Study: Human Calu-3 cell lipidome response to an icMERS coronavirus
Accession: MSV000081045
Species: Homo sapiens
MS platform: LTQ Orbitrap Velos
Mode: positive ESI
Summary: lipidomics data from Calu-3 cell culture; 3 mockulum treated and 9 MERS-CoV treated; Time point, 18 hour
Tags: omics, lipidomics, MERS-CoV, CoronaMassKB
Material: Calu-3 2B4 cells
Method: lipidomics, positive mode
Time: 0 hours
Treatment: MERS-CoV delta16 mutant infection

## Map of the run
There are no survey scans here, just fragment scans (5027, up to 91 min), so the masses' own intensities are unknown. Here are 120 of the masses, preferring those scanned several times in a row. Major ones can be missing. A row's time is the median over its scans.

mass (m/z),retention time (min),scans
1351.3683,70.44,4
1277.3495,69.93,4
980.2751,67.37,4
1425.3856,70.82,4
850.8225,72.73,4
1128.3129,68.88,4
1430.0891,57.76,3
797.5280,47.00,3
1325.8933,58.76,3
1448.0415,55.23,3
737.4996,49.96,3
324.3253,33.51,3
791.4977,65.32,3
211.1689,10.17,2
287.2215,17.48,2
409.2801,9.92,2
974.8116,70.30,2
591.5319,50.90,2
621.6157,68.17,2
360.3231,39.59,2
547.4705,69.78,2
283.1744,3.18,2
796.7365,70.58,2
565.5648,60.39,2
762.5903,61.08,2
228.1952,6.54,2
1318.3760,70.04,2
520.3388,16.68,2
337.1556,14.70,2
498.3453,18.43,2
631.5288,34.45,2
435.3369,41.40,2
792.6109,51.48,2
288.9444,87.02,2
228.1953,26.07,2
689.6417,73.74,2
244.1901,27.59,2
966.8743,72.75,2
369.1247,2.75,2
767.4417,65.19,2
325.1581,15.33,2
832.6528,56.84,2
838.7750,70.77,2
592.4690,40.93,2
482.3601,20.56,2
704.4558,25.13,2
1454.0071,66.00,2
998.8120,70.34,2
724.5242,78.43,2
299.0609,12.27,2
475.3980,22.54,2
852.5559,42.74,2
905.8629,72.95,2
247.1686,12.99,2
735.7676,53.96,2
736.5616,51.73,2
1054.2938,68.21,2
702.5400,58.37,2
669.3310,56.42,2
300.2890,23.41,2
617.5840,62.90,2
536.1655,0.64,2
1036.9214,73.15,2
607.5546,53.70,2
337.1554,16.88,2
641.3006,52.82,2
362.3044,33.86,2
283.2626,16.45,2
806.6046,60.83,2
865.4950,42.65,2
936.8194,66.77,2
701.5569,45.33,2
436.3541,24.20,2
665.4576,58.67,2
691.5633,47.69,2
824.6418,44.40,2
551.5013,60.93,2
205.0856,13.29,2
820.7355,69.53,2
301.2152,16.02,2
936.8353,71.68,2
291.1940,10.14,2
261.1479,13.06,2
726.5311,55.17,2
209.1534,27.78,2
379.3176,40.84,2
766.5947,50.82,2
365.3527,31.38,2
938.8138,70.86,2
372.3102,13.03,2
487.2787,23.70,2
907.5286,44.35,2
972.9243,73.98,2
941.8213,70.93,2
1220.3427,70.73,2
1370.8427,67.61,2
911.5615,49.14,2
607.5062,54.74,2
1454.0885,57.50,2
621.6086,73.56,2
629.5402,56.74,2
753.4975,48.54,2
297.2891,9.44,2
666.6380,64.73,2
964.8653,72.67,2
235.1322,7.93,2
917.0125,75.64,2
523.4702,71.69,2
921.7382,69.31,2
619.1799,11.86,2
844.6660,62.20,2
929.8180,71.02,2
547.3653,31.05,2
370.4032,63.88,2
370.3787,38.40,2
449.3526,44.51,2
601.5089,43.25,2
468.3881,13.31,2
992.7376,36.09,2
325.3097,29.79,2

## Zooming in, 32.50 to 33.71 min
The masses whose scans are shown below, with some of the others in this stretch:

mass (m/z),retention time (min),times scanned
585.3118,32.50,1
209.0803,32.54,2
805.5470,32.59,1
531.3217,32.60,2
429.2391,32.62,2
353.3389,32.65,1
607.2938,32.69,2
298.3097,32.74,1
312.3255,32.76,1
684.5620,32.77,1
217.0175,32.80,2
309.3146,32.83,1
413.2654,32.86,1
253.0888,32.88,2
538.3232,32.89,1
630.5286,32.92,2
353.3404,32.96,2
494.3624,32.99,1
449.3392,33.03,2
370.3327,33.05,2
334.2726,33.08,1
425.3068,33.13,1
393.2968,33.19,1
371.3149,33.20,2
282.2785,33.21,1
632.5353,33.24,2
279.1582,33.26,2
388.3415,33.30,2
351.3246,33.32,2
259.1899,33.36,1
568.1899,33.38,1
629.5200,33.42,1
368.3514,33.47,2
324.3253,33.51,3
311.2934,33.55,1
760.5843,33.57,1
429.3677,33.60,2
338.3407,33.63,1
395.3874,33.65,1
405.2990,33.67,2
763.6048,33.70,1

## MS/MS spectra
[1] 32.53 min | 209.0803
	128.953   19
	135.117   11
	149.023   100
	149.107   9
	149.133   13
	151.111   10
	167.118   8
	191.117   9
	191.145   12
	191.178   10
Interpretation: C11H13O4+; most likely C11H12O4 as [M+H]+. No structure assigned.
Assigned peaks:
  149.023: C8H5O3+ loss of C3H8O

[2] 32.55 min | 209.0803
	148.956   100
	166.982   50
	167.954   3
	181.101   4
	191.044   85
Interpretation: Ion formula probably C11H13O4+. A better scan would help confirm this. Much of the strong signal is not assigned to this ion.

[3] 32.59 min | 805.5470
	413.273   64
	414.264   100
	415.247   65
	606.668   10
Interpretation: Tentatively the lipid PE 40:8 (C45H74NO8P, [M+NH4]+).

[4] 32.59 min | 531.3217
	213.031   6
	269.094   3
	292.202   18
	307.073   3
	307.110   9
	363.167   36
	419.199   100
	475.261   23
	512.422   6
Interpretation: Ion formula probably C31H48O5P+.
Assigned peaks:
  475.261: C27H40O5P+ loss of C4H8
  419.199: C23H32O5P+
  307.110: C16H20O4P+
  213.031: C9H10O4P+

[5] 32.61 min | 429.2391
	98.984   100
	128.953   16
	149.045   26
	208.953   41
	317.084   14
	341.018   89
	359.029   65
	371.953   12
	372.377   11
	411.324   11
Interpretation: Reads as siloxane background ion.

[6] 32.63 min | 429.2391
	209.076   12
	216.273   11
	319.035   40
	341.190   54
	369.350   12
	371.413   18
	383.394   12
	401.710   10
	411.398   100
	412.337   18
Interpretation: Reads as siloxane background ion. A better scan would help confirm this.

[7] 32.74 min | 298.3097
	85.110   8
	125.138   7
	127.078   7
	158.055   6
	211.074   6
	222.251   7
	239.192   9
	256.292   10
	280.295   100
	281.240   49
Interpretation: Ion formula probably C19H40NO+.

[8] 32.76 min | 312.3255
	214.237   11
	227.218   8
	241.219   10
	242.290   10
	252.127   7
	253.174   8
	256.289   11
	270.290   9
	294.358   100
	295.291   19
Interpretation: Ion formula probably C20H42NO+. A better scan would help confirm this. Much of the strong signal is not assigned to this ion.

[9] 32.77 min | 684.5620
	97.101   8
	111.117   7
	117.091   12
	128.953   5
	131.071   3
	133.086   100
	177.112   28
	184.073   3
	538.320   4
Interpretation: [M+NH4]+ of C36H74O10; a weak lead is CCCCCCCCCCCCCCCCCCOCCOCCOCCOCCOCCOCCOCCOCCOCCO or something close to it. Likely class: Organooxygen compounds.
Assigned peaks:
  117.091: C6H13O2+
  111.117: C8H15+
  97.101: C7H13+

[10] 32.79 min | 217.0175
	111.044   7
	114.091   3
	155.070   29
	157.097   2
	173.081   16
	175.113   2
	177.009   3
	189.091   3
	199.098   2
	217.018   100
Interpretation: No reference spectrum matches. No formula scored well.

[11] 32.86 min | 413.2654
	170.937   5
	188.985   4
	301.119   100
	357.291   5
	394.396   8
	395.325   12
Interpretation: Ion formula probably C24H38NaO4+. A better scan would help confirm this. Much of the strong signal is not assigned to this ion.

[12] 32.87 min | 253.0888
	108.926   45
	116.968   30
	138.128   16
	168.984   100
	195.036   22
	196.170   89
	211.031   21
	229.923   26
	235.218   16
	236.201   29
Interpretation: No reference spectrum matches. No formula scored well.

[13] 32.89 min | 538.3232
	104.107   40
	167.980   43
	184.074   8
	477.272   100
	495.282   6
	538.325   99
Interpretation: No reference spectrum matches. Candidate ion formulas, none certain: C29H45N3NaO5+ 0.11. Low-mass fragments fit 104.107 C5H14NO+. Often a marker: 104.107 (choline); isomers are possible.

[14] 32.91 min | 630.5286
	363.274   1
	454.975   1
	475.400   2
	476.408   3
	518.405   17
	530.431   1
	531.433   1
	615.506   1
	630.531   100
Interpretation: Reads as inorganic or metal-containing ion. A better scan would help confirm this.

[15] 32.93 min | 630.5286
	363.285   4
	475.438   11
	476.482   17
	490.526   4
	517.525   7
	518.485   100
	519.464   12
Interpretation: Reads as inorganic or metal-containing ion. A better scan would help confirm this.

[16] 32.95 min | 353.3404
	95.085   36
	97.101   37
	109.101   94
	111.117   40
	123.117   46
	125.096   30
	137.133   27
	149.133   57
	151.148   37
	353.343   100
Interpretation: C23H45O2+; most likely C23H44O2 as [M+H]+. No structure assigned.
Assigned peaks:
  353.343: C23H45O2+ precursor
  151.148: C11H19+
  149.133: C11H17+
  137.133: C10H17+
  125.096: C8H13O+
  123.117: C9H15+
  111.117: C8H15+
  109.101: C8H13+
  97.101: C7H13+
  95.085: C7H11+

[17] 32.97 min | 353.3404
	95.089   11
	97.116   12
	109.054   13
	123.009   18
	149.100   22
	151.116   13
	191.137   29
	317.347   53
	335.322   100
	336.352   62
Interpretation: Ion formula C23H45O2+; adduct and structure open. A better scan would help confirm this. Much of the strong signal is not assigned to this ion.

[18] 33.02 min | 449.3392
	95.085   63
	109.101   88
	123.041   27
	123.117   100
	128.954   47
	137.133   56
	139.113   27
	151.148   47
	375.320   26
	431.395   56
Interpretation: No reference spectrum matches. Candidate ion formulas, none certain: C31H45O2+ 0.42. Low-mass fragments fit 151.148 C11H19+, 137.133 C10H17+, 123.117 C9H15+, 109.101 C8H13+, 95.085 C7H11+.

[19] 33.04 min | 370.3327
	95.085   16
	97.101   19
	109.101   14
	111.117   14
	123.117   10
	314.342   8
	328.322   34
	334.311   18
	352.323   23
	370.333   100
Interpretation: C22H44NO3+; most likely C22H43NO3 as [M+H]+. No structure assigned.
Assigned peaks:
  370.333: C22H44NO3+ precursor
  352.323: C22H42NO2+ loss of H2O
  334.311: C22H40NO+ loss of 2 H2O
  328.322: C20H42NO2+ loss of C2H2O
  314.342: C20H44NO+ loss of C2O2
  123.117: C9H15+
  111.117: C8H15+
  109.101: C8H13+
  97.101: C7H13+
  95.085: C7H11+

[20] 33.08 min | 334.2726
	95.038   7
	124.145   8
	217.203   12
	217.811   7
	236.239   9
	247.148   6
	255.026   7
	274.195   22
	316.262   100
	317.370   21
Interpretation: Ion formula C21H36NO2+; adduct and structure open.
Assigned peaks:
  316.262: C21H34NO+ loss of H2O

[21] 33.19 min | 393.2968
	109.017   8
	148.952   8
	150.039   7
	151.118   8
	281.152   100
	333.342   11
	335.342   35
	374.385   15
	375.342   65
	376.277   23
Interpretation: Ion formula probably C22H42NaO4+. Another ion of the same compound would help confirm this.

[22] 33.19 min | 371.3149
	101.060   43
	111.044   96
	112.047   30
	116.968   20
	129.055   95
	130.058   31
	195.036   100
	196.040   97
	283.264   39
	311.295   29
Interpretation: Ion formula probably C22H43O4+.
Assigned peaks:
  311.295: C20H39O2+ loss of C2H4O2
  283.264: C18H35O2+ loss of C4H8O2
  129.055: C6H9O3+
  111.044: C6H7O2+
  101.060: C5H9O2+

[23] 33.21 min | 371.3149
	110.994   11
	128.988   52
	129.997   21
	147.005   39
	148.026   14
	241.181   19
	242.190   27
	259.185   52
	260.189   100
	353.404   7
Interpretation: Ion formula probably C22H43O4+. A better scan would help confirm this. Much of the strong signal is not assigned to this ion.

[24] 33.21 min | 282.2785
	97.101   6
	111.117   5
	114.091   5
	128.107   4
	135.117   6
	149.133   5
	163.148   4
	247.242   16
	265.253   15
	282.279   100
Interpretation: Tentatively the lipid FA 18:1 amide (C18H35NO, [M+H]+).
Assigned peaks:
  282.279: C18H36NO+ precursor
  265.253: C18H33O+ loss of NH3
  247.242: C18H31+ loss of H2O + NH3
  149.133: C11H17+
  135.117: C10H15+
  128.107: C7H14NO+
  114.091: C6H12NO+
  111.117: C8H15+
  97.101: C7H13+

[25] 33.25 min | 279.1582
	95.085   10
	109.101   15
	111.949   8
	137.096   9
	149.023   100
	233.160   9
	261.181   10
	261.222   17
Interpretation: C16H23O4+; most likely C16H22O4 as [M+H]+. No structure assigned. Likely class: Benzene and substituted derivatives.
Assigned peaks:
  149.023: C8H5O3+
  137.096: C9H13O+
  109.101: C8H13+
  95.085: C7H11+

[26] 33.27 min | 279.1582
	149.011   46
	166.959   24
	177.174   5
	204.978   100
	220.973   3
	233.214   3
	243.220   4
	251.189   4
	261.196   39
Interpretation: Ion formula C16H23O4+; adduct and structure open. A better scan would help confirm this. Much of the strong signal is not assigned to this ion.

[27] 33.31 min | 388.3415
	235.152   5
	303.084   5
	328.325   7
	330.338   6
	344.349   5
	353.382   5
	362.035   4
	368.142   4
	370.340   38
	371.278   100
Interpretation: Ion formula probably C22H46NO4+. Much of the strong signal is not assigned to this ion.

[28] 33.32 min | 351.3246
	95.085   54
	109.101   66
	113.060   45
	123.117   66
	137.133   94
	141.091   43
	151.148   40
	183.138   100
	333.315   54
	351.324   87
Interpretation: Ion formula C23H43O2+; adduct and structure open.
Assigned peaks:
  351.324: C23H43O2+ precursor
  333.315: C23H41O+ loss of H2O
  183.138: C11H19O2+
  151.148: C11H19+
  141.091: C8H13O2+
  137.133: C10H17+
  123.117: C9H15+
  113.060: C6H9O2+
  109.101: C8H13+
  95.085: C7H11+

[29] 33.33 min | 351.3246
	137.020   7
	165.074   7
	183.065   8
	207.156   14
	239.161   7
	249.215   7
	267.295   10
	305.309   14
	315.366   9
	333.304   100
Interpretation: Ion formula C23H43O2+; adduct and structure open. A better scan would help confirm this. Much of the strong signal is not assigned to this ion.

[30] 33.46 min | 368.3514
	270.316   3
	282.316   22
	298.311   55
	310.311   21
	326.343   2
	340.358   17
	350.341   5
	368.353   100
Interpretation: Ion formula C23H46NO2+; adduct and structure open.
Assigned peaks:
  368.353: C23H46NO2+ precursor
  350.341: C23H44NO+ loss of H2O
  340.358: C22H46NO+ loss of CO
  310.311: C20H40NO+ loss of C3H6O
  298.311: C19H40NO+ loss of C4H6O
  282.316: C19H40N+ loss of C4H6O2
  270.316: C18H40N+ loss of C5H6O2

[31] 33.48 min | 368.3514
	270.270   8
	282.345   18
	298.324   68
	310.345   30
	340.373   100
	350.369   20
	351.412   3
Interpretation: Ion formula C23H46NO2+; adduct and structure open. A better scan would help confirm this. Much of the strong signal is not assigned to this ion.

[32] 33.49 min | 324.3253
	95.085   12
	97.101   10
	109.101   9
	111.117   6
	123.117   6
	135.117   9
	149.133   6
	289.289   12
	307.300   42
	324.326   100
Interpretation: Ion formula probably C21H42NO+.
Assigned peaks:
  324.326: C21H42NO+ precursor
  307.300: C21H39O+ loss of NH3
  289.289: C21H37+ loss of H2O + NH3
  149.133: C11H17+
  135.117: C10H15+
  123.117: C9H15+
  111.117: C8H15+
  109.101: C8H13+
  97.101: C7H13+
  95.085: C7H11+

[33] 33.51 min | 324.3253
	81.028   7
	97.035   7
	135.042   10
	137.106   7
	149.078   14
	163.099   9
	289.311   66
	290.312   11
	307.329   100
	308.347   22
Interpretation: Ion formula probably C21H42NO+. A better scan would help confirm this. Much of the strong signal is not assigned to this ion.

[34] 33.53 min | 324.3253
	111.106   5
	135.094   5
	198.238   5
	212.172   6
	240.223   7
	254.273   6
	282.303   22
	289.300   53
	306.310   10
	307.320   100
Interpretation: Ion formula probably C21H42NO+. A better scan would help confirm this. Much of the strong signal is not assigned to this ion.

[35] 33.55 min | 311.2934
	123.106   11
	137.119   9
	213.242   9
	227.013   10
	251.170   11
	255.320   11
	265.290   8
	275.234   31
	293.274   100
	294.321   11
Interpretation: Ion formula probably C20H39O2+. Much of the strong signal is not assigned to this ion.

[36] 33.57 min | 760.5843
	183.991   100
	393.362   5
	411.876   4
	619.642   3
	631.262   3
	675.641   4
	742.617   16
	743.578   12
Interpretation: Ion formula probably C42H83NO8P+. A better scan would help confirm this.

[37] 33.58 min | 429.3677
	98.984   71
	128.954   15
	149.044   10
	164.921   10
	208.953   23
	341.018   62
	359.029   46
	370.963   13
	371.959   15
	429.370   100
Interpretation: Reads as siloxane background ion.

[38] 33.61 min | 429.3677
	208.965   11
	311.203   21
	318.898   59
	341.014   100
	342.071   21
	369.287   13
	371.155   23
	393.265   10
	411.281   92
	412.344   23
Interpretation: Reads as siloxane background ion. A better scan would help confirm this.

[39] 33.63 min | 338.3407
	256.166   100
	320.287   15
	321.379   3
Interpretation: Ion formula probably C22H44NO+. A better scan would help confirm this. Much of the strong signal is not assigned to this ion.

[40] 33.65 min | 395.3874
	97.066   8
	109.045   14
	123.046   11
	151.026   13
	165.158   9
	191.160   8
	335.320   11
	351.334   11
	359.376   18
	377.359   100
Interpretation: Ion formula C26H51O2+; adduct and structure open. A better scan would help confirm this. Much of the strong signal is not assigned to this ion.

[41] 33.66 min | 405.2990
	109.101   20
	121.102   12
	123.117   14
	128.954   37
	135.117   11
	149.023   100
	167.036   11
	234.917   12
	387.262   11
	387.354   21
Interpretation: Ion formula probably C25H41O4+.
Assigned peaks:
  149.023: C8H5O3+
  135.117: C10H15+
  123.117: C9H15+
  121.102: C9H13+
  109.101: C8H13+

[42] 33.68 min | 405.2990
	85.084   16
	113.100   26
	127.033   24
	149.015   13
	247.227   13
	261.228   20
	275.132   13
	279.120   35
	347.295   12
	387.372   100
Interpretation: Ion formula probably C25H41O4+. A better scan would help confirm this. Much of the strong signal is not assigned to this ion.

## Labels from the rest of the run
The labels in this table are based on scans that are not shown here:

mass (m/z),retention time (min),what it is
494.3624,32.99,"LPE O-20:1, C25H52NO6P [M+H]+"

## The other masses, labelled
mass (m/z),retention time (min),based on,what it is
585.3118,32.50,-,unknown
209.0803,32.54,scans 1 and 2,probably C11H12O4 [M+H]+
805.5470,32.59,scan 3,"tentatively PE 40:8, C45H74NO8P [M+NH4]+"
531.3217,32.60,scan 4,tentatively C31H48O5P+
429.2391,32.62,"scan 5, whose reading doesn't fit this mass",unknown
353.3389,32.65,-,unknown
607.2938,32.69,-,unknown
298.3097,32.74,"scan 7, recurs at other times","tentatively C19H40NO+ (perhaps background, or a peak's tail)"
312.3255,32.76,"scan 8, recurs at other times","tentatively C20H42NO+ (the spectrum may be mixed) (perhaps background, or a peak's tail)"
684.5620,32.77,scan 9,"tentatively CCCCCCCCCCCCCCCCCCOCCOCCOCCOCCOCCOCCOCCOCCOCCO or an isomer, C36H74O10 [M+NH4]+, usually a lab contaminant"
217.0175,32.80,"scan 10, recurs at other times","unknown (perhaps background, or a peak's tail)"
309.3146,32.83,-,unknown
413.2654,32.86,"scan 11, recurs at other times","tentatively C24H38NaO4+ (the spectrum may be mixed) (perhaps background, or a peak's tail)"
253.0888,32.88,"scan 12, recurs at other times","unknown (perhaps background, or a peak's tail)"
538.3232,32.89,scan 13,unknown
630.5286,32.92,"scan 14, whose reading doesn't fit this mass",unknown
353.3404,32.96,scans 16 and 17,probably C23H44O2 [M+H]+
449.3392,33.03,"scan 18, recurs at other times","unknown (perhaps background, or a peak's tail)"
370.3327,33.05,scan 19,probably C22H43NO3 [M+H]+
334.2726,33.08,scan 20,C21H36NO2+
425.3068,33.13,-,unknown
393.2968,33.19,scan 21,tentatively C22H42NaO4+
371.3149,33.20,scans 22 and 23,tentatively C22H43O4+
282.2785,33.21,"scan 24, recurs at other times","tentatively FA 18:1 amide, C18H35NO [M+H]+, usually a lab contaminant (perhaps background, or a peak's tail)"
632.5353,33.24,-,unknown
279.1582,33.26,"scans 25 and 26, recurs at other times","probably C16H22O4 [M+H]+ (perhaps background, or a peak's tail)"
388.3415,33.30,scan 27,tentatively C22H46NO4+ (the spectrum may be mixed)
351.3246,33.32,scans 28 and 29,C23H43O2+
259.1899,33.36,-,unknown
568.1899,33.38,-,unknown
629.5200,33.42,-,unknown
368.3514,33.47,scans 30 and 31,C23H46NO2+
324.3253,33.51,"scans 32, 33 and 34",tentatively C21H42NO+
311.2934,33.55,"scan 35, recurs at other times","tentatively C20H39O2+ (the spectrum may be mixed) (perhaps background, or a peak's tail)"
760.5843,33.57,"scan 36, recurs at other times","tentatively C42H83NO8P+ (perhaps background, or a peak's tail)"
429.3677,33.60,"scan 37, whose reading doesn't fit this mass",unknown
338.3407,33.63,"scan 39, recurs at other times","tentatively C22H44NO+ (the spectrum may be mixed) (perhaps background, or a peak's tail)"
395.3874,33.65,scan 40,probably C26H51O2+ (the spectrum may be mixed)
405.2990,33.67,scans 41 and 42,tentatively C25H41O4+
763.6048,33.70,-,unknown